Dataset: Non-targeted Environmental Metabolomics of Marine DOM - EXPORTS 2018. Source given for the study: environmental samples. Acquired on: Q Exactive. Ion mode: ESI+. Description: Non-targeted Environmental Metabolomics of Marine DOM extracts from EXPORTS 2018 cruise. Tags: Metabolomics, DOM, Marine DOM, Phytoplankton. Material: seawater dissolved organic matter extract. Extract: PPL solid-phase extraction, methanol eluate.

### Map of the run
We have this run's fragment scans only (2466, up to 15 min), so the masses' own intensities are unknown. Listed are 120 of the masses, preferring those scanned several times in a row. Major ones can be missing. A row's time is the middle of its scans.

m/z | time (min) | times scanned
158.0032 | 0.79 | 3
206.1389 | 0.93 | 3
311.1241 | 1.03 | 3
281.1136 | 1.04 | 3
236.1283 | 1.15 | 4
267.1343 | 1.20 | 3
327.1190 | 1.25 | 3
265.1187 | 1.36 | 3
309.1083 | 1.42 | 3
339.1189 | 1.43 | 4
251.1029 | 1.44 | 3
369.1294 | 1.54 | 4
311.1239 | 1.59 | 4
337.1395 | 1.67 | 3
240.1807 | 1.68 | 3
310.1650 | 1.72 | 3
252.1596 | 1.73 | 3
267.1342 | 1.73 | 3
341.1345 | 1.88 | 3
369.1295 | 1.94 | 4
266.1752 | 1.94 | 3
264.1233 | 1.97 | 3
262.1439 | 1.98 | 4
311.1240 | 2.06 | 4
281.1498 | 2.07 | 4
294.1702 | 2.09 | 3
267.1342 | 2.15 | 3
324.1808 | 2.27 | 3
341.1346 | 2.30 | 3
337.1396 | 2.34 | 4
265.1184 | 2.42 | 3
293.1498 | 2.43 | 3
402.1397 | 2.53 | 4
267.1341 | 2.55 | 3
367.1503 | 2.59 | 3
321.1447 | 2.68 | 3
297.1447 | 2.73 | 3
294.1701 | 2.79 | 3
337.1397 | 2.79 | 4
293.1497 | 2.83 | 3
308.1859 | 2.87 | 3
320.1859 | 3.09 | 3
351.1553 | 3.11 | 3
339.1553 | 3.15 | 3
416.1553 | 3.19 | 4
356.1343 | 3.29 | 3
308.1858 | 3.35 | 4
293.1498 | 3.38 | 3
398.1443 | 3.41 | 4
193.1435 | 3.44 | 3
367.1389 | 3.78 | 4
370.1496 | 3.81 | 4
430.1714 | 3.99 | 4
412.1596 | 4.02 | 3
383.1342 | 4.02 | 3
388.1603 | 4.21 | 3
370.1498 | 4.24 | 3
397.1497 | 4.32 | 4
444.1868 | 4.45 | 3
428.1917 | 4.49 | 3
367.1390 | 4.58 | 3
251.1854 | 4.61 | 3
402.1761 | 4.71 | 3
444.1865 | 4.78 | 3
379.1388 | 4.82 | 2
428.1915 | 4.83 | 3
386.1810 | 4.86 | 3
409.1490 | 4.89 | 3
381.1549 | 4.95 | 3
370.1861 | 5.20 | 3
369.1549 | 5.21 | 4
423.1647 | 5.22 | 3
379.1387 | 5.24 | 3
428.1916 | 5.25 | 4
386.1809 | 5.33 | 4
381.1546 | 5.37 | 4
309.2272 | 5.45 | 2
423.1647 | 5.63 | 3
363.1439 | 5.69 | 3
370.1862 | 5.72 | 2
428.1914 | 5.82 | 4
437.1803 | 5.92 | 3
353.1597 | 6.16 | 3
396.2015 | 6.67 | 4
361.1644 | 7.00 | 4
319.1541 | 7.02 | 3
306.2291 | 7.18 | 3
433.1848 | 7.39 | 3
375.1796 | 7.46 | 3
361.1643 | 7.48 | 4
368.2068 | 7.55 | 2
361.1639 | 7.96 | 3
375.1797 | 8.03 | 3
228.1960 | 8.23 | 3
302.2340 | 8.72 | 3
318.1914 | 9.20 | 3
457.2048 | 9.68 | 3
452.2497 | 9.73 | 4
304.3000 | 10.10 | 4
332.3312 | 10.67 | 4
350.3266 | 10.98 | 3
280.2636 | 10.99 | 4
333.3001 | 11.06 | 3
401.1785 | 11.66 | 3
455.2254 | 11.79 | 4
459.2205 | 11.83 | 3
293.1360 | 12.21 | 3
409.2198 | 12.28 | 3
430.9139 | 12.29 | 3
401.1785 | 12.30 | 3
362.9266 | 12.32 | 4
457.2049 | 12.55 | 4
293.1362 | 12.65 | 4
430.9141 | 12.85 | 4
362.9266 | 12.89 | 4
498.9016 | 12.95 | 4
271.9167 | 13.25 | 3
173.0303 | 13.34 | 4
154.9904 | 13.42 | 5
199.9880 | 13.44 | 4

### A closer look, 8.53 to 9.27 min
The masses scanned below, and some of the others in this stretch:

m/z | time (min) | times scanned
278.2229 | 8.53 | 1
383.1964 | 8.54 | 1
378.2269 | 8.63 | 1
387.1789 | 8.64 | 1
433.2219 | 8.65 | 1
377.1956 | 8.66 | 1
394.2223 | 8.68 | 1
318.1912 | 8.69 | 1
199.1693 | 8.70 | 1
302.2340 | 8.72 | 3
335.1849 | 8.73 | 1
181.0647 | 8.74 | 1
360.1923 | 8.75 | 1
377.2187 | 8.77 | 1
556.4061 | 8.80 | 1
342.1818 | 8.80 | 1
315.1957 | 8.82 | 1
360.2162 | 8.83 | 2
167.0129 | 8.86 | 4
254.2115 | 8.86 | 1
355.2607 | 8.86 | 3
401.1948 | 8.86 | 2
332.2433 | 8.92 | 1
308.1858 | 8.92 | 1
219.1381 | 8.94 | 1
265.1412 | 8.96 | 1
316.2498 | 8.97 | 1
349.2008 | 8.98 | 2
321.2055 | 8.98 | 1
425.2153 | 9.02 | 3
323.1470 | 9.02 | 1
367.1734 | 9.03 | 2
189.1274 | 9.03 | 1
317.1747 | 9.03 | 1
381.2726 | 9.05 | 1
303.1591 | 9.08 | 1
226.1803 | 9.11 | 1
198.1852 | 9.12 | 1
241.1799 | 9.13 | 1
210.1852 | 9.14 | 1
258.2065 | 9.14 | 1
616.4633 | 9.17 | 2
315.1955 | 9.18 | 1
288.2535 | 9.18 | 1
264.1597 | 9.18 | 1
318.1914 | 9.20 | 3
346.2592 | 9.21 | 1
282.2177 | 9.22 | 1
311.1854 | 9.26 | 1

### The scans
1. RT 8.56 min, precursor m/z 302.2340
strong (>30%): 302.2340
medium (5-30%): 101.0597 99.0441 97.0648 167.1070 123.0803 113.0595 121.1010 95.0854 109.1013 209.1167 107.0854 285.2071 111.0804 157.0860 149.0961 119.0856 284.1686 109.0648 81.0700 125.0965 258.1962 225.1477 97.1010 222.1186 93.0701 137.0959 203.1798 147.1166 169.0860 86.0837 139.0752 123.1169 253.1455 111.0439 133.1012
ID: Precursor loses NH3 to 285.2071. Fragments with one fitting formula: 157.0860 C8H13O3+, 125.0965 C8H13O+, 123.1169 C9H15+, 113.0595 C6H9O2+, 111.0804 C7H11O+, 109.1013 C8H13+, 101.0597 C5H9O2+, 99.0441 C5H7O2+, 97.1010 C7H13+, 97.0648 C6H9O+, 95.0854 C7H11+, 93.0701 C7H9+, 81.0700 C6H9+. No formula scored well. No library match.

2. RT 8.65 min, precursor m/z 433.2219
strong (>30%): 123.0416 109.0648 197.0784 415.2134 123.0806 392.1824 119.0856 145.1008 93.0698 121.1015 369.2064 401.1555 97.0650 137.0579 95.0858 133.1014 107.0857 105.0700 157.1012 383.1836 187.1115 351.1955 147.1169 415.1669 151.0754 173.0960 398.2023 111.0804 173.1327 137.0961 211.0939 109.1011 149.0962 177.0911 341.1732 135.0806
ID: Ion formula probably C24H33O7+. Confidence 0.63.
Peak formulas, by exact mass: 392.1824 C21H28O7+•; 369.2064 C23H29O4+ loss of CH2O2 + H2O; 351.1955 C23H27O3+; 187.1115 C13H15O+; 177.0911 C11H13O2+; 173.1327 C13H17+; 173.0960 C12H13O+; 157.1012 C12H13+; 151.0754 C9H11O2+; 149.0962 C10H13O+; 147.1169 C11H15+; 145.1008 C11H13+; 137.0961 C9H13O+; 135.0806 C9H11O+; 133.1014 C10H13+; 123.0806 C8H11O+; 121.1015 C9H13+; 119.0856 C9H11+; 111.0804 C7H11O+; 109.1011 C8H13+; 109.0648 C7H9O+; 107.0857 C8H11+; 105.0700 C8H9+; 97.0650 C6H9O+; 95.0858 C7H11+; 93.0698 C7H9+

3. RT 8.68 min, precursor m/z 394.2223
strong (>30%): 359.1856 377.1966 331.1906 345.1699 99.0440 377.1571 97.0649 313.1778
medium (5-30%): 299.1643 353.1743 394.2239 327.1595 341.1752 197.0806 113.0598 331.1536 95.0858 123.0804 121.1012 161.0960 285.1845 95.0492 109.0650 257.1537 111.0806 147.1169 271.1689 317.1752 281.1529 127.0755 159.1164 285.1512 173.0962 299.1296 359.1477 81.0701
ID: Likely formula C21H28O6 ([M+NH4]+, ion C21H32NO6+). Confidence 0.95.
Peak formulas, by exact mass: 394.2239 precursor; 377.1966 C21H29O6+ loss of NH3; 359.1856 C21H27O5+ loss of H2O + NH3; 345.1699 C20H25O5+; 341.1752 C21H25O4+ loss of 2 H2O + NH3; 331.1906 C20H27O4+ loss of CH5NO2; 331.1536 C19H23O5+; 327.1595 C20H23O4+; 317.1752 C19H25O4+ loss of C2H7NO2; 299.1643 C19H23O3+; 285.1845 C19H25O2+; 281.1529 C19H21O2+; 271.1689 C18H23O2+; 257.1537 C17H21O2+; 197.0806 C10H13O4+; 173.0962 C12H13O+; 161.0960 C11H13O+; 159.1164 C12H15+; 147.1169 C11H15+; 127.0755 C7H11O2+; 123.0804 C8H11O+; 121.1012 C9H13+; 113.0598 C6H9O2+; 111.0806 C7H11O+; 109.0650 C7H9O+; 99.0440 C5H7O2+; 97.0649 C6H9O+; 95.0858 C7H11+; 95.0492 C6H7O+; 81.0701 C6H9+

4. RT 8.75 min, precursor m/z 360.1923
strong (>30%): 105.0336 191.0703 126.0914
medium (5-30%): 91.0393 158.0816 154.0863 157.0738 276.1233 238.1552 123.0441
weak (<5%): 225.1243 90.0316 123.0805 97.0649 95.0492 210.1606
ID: Ion formula C19H26N3O4+; adduct and structure open. This ion alone may not settle the call. Confidence 0.93.
Peak formulas, by exact mass: 276.1233 C15H18NO4+ loss of C4H8N2; 238.1552 C12H20N3O2+; 191.0703 C11H11O3+; 158.0816 C7H12NO3+; 154.0863 C8H12NO2+; 126.0914 C7H12NO+; 123.0441 C7H7O2+; 105.0336 C7H5O+; 91.0393 C3H7O3+

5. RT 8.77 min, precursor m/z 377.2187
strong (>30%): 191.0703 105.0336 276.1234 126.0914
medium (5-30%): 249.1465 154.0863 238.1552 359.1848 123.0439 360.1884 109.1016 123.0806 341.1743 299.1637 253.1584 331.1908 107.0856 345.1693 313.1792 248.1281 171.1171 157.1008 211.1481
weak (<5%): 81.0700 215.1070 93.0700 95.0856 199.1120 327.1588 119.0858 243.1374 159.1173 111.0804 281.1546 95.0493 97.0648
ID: Ion formula C19H29N4O4+; adduct and structure open. Confidence 0.96.
Peak formulas, by exact mass: 359.1848 C19H25N3O4+•; 276.1234 C15H18NO4+; 249.1465 C13H19N3O2+•; 248.1281 C14H18NO3+; 243.1374 C16H19O2+; 238.1552 C12H20N3O2+; 215.1070 C14H15O2+; 211.1481 C16H19+; 199.1120 C14H15O+; 191.0703 C11H11O3+; 171.1171 C13H15+; 159.1173 C12H15+; 157.1008 C12H13+; 154.0863 C8H12NO2+; 126.0914 C7H12NO+; 123.0806 C8H11O+; 123.0439 C7H7O2+; 119.0858 C9H11+; 111.0804 C7H11O+; 109.1016 C8H13+; 107.0856 C8H11+; 105.0336 C7H5O+; 97.0648 C6H9O+; 95.0856 C7H11+; 95.0493 C6H7O+; 93.0700 C7H9+; 81.0700 C6H9+

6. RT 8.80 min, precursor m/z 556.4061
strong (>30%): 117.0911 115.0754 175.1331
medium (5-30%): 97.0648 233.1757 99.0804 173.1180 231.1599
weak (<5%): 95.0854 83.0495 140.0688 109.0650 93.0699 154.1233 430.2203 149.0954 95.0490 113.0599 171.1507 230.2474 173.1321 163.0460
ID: Likely formula C27H54O10 ([M+NH4]+, ion C27H58NO10+). Confidence 0.95.
Peak formulas, by exact mass: 233.1757 C12H25O4+; 231.1599 C12H23O4+; 175.1331 C9H19O3+; 173.1180 C9H17O3+; 117.0911 C6H13O2+; 115.0754 C6H11O2+; 99.0804 C6H11O+; 97.0648 C6H9O+; 95.0854 C7H11+; 83.0495 C5H7O+

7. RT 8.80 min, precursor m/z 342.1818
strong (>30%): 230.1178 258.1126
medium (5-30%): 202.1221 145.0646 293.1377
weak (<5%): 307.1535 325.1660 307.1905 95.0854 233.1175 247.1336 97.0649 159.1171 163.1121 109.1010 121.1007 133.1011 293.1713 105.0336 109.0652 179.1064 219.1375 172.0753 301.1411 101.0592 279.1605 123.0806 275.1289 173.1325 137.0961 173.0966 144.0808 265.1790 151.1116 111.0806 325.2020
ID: Candidate ion formulas, none certain: C19H24N3O3+ 0.28. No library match.

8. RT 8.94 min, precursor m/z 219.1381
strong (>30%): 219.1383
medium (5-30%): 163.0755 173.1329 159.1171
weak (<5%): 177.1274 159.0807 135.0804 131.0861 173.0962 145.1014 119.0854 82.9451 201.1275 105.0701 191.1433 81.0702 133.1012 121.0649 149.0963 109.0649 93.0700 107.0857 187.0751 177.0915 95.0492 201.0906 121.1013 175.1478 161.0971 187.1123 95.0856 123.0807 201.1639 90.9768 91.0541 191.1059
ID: Ion formula C14H19O2+; adduct and structure open. Confidence 1.00.
Peak formulas, by exact mass: 219.1383 precursor; 201.1275 C14H17O+ loss of H2O; 191.1433 C13H19O+ loss of CO; 191.1059 C12H15O2+ loss of C2H4; 187.1123 C13H15O+ loss of CH4O; 177.1274 C12H17O+ loss of C2H2O; 177.0915 C11H13O2+ loss of C3H6; 175.1478 C13H19+ loss of CO2; 173.1329 C13H17+ loss of CH2O2; 173.0962 C12H13O+ loss of C2H6O; 163.0755 C10H11O2+ loss of C4H8; 161.0971 C11H13O+ loss of C3H6O; 159.1171 C12H15+ loss of C2H4O2; 159.0807 C11H11O+ loss of C3H8O; 149.0963 C10H13O+ loss of C4H6O; 145.1014 C11H13+ loss of C3H6O2; 135.0804 C9H11O+ loss of C5H8O; 133.1012 C10H13+ loss of C4H6O2; 131.0861 C10H11+ loss of C4H8O2; 123.0807 C8H11O+ loss of C6H8O; 121.1013 C9H13+ loss of C5H6O2; 121.0649 C8H9O+ loss of C6H10O; 119.0854 C9H11+; 109.0649 C7H9O+; 107.0857 C8H11+; 105.0701 C8H9+; 95.0856 C7H11+; 95.0492 C6H7O+; 93.0700 C7H9+; 91.0541 C7H7+; 81.0702 C6H9+

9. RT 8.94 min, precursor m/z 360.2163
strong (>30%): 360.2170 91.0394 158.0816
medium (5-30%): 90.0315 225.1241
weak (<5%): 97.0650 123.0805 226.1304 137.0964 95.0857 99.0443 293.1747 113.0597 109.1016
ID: Ion formula probably C21H30NO4+. Confidence 0.72.
Peak formulas, by exact mass: 360.2170 precursor; 158.0816 C7H12NO3+; 97.0650 C6H9O+; 91.0394 C3H7O3+

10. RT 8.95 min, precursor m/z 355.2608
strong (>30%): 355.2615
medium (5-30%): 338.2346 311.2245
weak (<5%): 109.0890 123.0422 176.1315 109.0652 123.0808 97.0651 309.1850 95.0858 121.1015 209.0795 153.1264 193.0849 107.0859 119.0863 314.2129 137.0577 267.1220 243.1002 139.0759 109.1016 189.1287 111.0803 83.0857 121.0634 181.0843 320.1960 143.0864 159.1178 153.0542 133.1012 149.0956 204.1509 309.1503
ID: Precursor loses NH3 to 338.2346. Fragments with one fitting formula: 139.0759 C8H11O2+, 133.1012 C10H13+, 123.0808 C8H11O+, 121.1015 C9H13+, 111.0803 C7H11O+, 109.1016 C8H13+, 109.0652 C7H9O+, 107.0859 C8H11+, 97.0651 C6H9O+, 95.0858 C7H11+, 83.0857 C6H11+. No formula scored well. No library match.

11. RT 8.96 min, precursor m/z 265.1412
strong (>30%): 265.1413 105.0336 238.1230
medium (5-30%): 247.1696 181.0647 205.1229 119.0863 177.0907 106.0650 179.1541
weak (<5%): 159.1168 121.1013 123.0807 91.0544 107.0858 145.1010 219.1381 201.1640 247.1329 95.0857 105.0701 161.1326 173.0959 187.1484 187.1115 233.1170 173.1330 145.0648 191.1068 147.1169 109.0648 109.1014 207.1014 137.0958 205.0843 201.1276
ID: A weak lead: FA 12:2;O2 methyl ester, C13H22O4, [M+Na]+. This ion alone may not settle the call. Confidence 0.51.
Peak formulas, by exact mass: 265.1413 precursor; 205.1229 C13H17O2+; 177.0907 C11H13O2+; 159.1168 C12H15+; 145.1010 C11H13+; 123.0807 C8H11O+; 121.1013 C9H13+; 119.0863 C9H11+; 107.0858 C8H11+; 105.0336 C7H5O+; 91.0544 C7H7+

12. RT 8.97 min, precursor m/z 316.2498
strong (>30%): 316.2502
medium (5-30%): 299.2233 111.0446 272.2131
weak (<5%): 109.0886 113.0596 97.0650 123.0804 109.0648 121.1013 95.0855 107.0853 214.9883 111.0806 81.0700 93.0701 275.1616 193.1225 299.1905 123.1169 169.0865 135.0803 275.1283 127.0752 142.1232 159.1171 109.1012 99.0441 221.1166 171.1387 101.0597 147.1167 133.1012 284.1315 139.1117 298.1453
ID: Ion formula probably C18H30N5+. Confidence 0.57.
Peak formulas, by exact mass: 316.2502 precursor; 299.2233 C18H27N4+ loss of NH3; 272.2131 C17H26N3+ loss of CH4N2; 159.1171 C12H15+; 147.1167 C11H15+; 133.1012 C10H13+; 123.1169 C9H15+; 121.1013 C9H13+; 109.1012 C8H13+; 107.0853 C8H11+; 95.0855 C7H11+; 93.0701 C7H9+; 81.0700 C6H9+

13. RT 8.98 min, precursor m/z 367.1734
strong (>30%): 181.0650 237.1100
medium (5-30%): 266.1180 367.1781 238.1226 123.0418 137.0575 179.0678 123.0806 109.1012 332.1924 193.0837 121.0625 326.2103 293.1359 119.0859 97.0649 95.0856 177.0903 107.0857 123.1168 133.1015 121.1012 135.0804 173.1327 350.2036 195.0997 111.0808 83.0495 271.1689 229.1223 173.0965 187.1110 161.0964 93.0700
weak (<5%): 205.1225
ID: Likely formula C17H28O7 ([M+Na]+, ion C17H28NaO7+). A better scan would help confirm this. Confidence 0.77.
Peak formulas, by exact mass: 293.1359 C14H22NaO5+ loss of C3H6O2; 237.1100 C11H18NaO4+; 229.1223 C15H17O2+; 205.1225 C13H17O2+; 195.0997 C9H16NaO3+; 193.0837 C9H14NaO3+; 187.1110 C13H15O+; 181.0650 C13H9O+; 179.0678 C8H12NaO3+; 177.0903 C11H13O2+; 173.1327 C13H17+; 173.0965 C12H13O+; 161.0964 C11H13O+; 137.0575 C6H10NaO2+; 135.0804 C9H11O+; 133.1015 C10H13+; 123.1168 C9H15+; 123.0806 C8H11O+; 123.0418 C5H8NaO2+; 121.1012 C9H13+; 121.0625 C6H10NaO+; 119.0859 C9H11+; 111.0808 C7H11O+; 109.1012 C8H13+; 107.0857 C8H11+; 97.0649 C6H9O+; 95.0856 C7H11+; 93.0700 C7H9+; 83.0495 C5H7O+

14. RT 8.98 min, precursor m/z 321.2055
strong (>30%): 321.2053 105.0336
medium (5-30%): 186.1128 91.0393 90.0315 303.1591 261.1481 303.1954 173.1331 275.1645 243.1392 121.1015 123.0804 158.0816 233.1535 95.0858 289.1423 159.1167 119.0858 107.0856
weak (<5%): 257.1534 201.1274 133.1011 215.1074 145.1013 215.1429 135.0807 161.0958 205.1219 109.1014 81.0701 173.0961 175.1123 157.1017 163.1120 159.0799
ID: Precursor loses H2O to 303.1954, C2H6O to 275.1645. Fragments with one fitting formula: 173.1331 C13H17+, 163.1120 C11H15O+, 161.0958 C11H13O+, 159.1167 C12H15+, 157.1017 C12H13+, 145.1013 C11H13+, 135.0807 C9H11O+, 133.1011 C10H13+, 123.0804 C8H11O+, 121.1015 C9H13+, 119.0858 C9H11+, 109.1014 C8H13+, 107.0856 C8H11+, 95.0858 C7H11+, 91.0393 C3H7O3+, 81.0701 C6H9+. No formula scored well. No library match.

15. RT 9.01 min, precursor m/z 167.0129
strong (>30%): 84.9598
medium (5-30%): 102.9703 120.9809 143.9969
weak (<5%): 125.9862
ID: Reads as inorganic or metal-containing ion. Confidence 0.80.

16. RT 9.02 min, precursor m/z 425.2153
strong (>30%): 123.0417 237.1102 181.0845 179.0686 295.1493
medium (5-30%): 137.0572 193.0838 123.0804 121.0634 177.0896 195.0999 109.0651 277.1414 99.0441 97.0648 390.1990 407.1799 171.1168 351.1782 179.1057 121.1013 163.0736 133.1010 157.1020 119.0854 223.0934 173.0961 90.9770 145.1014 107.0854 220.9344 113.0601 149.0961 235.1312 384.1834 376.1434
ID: Likely formula C20H34O8 ([M+Na]+, ion C20H34NaO8+). Confidence 0.78.
Peak formulas, by exact mass: 351.1782 C17H28NaO6+ loss of C3H6O2; 277.1414 C14H22NaO4+; 237.1102 C11H18NaO4+; 235.1312 C12H20NaO3+; 223.0934 C10H16NaO4+; 195.0999 C9H16NaO3+; 193.0838 C9H14NaO3+; 181.0845 C8H14NaO3+; 179.0686 C8H12NaO3+; 177.0896 C9H14NaO2+; 173.0961 C12H13O+; 171.1168 C13H15+; 163.0736 C8H12NaO2+; 157.1020 C12H13+; 149.0961 C10H13O+; 145.1014 C11H13+; 137.0572 C6H10NaO2+; 133.1010 C10H13+; 123.0804 C8H11O+; 123.0417 C5H8NaO2+; 121.1013 C9H13+; 121.0634 C6H10NaO+; 119.0854 C9H11+; 113.0601 C6H9O2+; 109.0651 C7H9O+; 107.0854 C8H11+; 99.0441 C5H7O2+; 97.0648 C6H9O+

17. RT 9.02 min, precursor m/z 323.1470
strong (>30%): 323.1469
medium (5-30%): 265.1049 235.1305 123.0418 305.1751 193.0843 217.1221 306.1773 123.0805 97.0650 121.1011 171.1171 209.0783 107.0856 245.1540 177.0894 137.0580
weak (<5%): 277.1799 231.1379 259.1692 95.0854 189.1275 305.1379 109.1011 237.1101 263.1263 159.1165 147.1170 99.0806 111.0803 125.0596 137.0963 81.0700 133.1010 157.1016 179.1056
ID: Ion formula probably C15H24NaO6+. Confidence 0.81.
Peak formulas, by exact mass: 323.1469 precursor; 265.1049 C12H18NaO5+ loss of C3H6O; 263.1263 C13H20NaO4+ loss of C2H4O2; 237.1101 C11H18NaO4+ loss of C4H6O2; 235.1305 C12H20NaO3+ loss of C3H4O3; 231.1379 C15H19O2+; 217.1221 C14H17O2+; 209.0783 C9H14NaO4+; 193.0843 C9H14NaO3+; 189.1275 C13H17O+; 177.0894 C9H14NaO2+; 171.1171 C13H15+; 159.1165 C12H15+; 157.1016 C12H13+; 147.1170 C11H15+; 137.0963 C9H13O+; 137.0580 C6H10NaO2+; 133.1010 C10H13+; 125.0596 C7H9O2+; 123.0805 C8H11O+; 123.0418 C5H8NaO2+; 121.1011 C9H13+; 111.0803 C7H11O+; 109.1011 C8H13+; 107.0856 C8H11+; 99.0806 C6H11O+; 97.0650 C6H9O+; 95.0854 C7H11+; 81.0700 C6H9+

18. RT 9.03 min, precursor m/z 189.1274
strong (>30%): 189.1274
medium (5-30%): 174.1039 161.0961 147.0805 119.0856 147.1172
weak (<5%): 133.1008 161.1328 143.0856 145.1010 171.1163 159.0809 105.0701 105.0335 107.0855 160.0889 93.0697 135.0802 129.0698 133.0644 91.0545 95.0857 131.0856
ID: Ion formula C13H17O+; adduct and structure open. Confidence 1.00.
Peak formulas, by exact mass: 189.1274 precursor; 174.1039 C12H14O+•; 171.1163 C13H15+ loss of H2O; 161.1328 C12H17+ loss of CO; 161.0961 C11H13O+ loss of C2H4; 159.0809 C11H11O+ loss of C2H6; 147.1172 C11H15+ loss of C2H2O; 147.0805 C10H11O+ loss of C3H6; 145.1010 C11H13+ loss of C2H4O; 143.0856 C11H11+ loss of C2H6O; 135.0802 C9H11O+ loss of C4H6; 133.1008 C10H13+ loss of C3H4O; 133.0644 C9H9O+ loss of C4H8; 131.0856 C10H11+ loss of C3H6O; 129.0698 C10H9+ loss of C3H8O; 119.0856 C9H11+ loss of C4H6O; 107.0855 C8H11+ loss of C5H6O; 105.0701 C8H9+ loss of C5H8O; 105.0335 C7H5O+ loss of C6H12; 95.0857 C7H11+ loss of C6H6O; 93.0697 C7H9+ loss of C6H8O; 91.0545 C7H7+ loss of C6H10O

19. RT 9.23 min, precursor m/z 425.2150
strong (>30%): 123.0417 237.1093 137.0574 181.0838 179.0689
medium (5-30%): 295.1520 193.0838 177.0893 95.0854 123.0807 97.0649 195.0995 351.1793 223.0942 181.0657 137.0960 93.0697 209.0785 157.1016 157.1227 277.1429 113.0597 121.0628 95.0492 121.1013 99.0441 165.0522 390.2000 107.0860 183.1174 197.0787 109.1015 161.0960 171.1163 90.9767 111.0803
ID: Likely formula C20H34O8 ([M+Na]+, ion C20H34NaO8+). Confidence 0.79.
Peak formulas, by exact mass: 295.1520 C14H24NaO5+; 237.1093 C11H18NaO4+; 223.0942 C10H16NaO4+; 209.0785 C9H14NaO4+; 197.0787 C8H14NaO4+; 195.0995 C9H16NaO3+; 193.0838 C9H14NaO3+; 183.1174 C14H15+; 181.0838 C8H14NaO3+; 181.0657 C13H9O+; 179.0689 C8H12NaO3+; 177.0893 C9H14NaO2+; 171.1163 C13H15+; 165.0522 C7H10NaO3+; 161.0960 C11H13O+; 157.1227 C9H17O2+; 157.1016 C12H13+; 137.0960 C9H13O+; 137.0574 C6H10NaO2+; 123.0807 C8H11O+; 123.0417 C5H8NaO2+; 121.1013 C9H13+; 121.0628 C6H10NaO+; 113.0597 C6H9O2+; 111.0803 C7H11O+; 109.1015 C8H13+; 107.0860 C8H11+; 99.0441 C5H7O2+; 97.0649 C6H9O+; 95.0854 C7H11+; 95.0492 C6H7O+; 93.0697 C7H9+

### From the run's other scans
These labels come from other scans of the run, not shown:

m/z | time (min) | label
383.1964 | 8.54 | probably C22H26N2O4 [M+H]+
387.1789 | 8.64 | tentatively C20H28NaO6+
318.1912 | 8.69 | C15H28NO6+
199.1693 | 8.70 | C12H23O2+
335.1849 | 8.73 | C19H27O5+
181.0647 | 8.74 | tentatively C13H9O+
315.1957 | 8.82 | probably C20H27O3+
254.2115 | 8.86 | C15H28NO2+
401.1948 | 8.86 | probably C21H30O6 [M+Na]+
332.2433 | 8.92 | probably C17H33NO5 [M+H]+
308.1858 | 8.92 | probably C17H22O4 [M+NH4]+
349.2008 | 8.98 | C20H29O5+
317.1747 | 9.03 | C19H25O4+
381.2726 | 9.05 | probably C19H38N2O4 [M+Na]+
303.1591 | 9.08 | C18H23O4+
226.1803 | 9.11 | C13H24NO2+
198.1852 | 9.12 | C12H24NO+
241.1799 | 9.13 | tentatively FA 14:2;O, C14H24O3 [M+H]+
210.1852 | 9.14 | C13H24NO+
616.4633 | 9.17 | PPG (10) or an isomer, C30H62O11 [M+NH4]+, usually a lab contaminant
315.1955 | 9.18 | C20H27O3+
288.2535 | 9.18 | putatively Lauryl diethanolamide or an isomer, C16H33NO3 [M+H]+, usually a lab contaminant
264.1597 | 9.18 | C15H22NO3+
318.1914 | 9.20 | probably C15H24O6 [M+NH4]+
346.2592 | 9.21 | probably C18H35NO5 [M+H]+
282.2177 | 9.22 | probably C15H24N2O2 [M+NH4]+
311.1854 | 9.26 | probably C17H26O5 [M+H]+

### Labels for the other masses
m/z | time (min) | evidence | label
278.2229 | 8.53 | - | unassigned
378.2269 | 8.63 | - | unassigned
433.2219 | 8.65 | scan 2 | tentatively C24H33O7+
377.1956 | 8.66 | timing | probably [M+H]+ of the molecule that gives 394.2223 (C21H28O6)
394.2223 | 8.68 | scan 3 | probably C21H28O6 [M+NH4]+
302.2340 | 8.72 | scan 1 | unassigned
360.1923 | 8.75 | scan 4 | probably C19H26N3O4+
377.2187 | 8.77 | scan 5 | C19H29N4O4+
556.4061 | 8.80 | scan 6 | probably C27H54O10 [M+NH4]+
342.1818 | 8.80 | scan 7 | unassigned
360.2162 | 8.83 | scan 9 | tentatively C21H30NO4+
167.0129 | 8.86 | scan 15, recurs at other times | probably an inorganic or metal-containing ion (perhaps background, or a peak's tail)
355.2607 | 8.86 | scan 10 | unassigned
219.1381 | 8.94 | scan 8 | C14H19O2+
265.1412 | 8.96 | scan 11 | tentatively FA 12:2;O2 methyl ester, C13H22O4 [M+Na]+
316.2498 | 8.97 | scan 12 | tentatively C18H30N5+
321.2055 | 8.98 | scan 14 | unassigned
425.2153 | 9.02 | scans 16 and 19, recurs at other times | probably C20H34O8 [M+Na]+ (perhaps background, or a peak's tail)
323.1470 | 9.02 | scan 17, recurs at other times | tentatively C15H24NaO6+ (perhaps background, or a peak's tail)
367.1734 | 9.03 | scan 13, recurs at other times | probably C17H28O7 [M+Na]+ (perhaps background, or a peak's tail)
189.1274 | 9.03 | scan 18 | C13H17O+
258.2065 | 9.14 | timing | probably [M+NH4]+ of the molecule that gives 241.1799 (tentatively FA 14:2;O)

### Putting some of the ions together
- At 8.68 min, 2 masses probably come from one molecule, C21H28O6: 394.2223 [M+NH4]+ and 377.1956 [M+H]+.
- At 9.13 min, 2 masses probably come from one molecule, tentatively FA 14:2;O (C14H24O3): 241.1799 [M+H]+ and 258.2065 [M+NH4]+.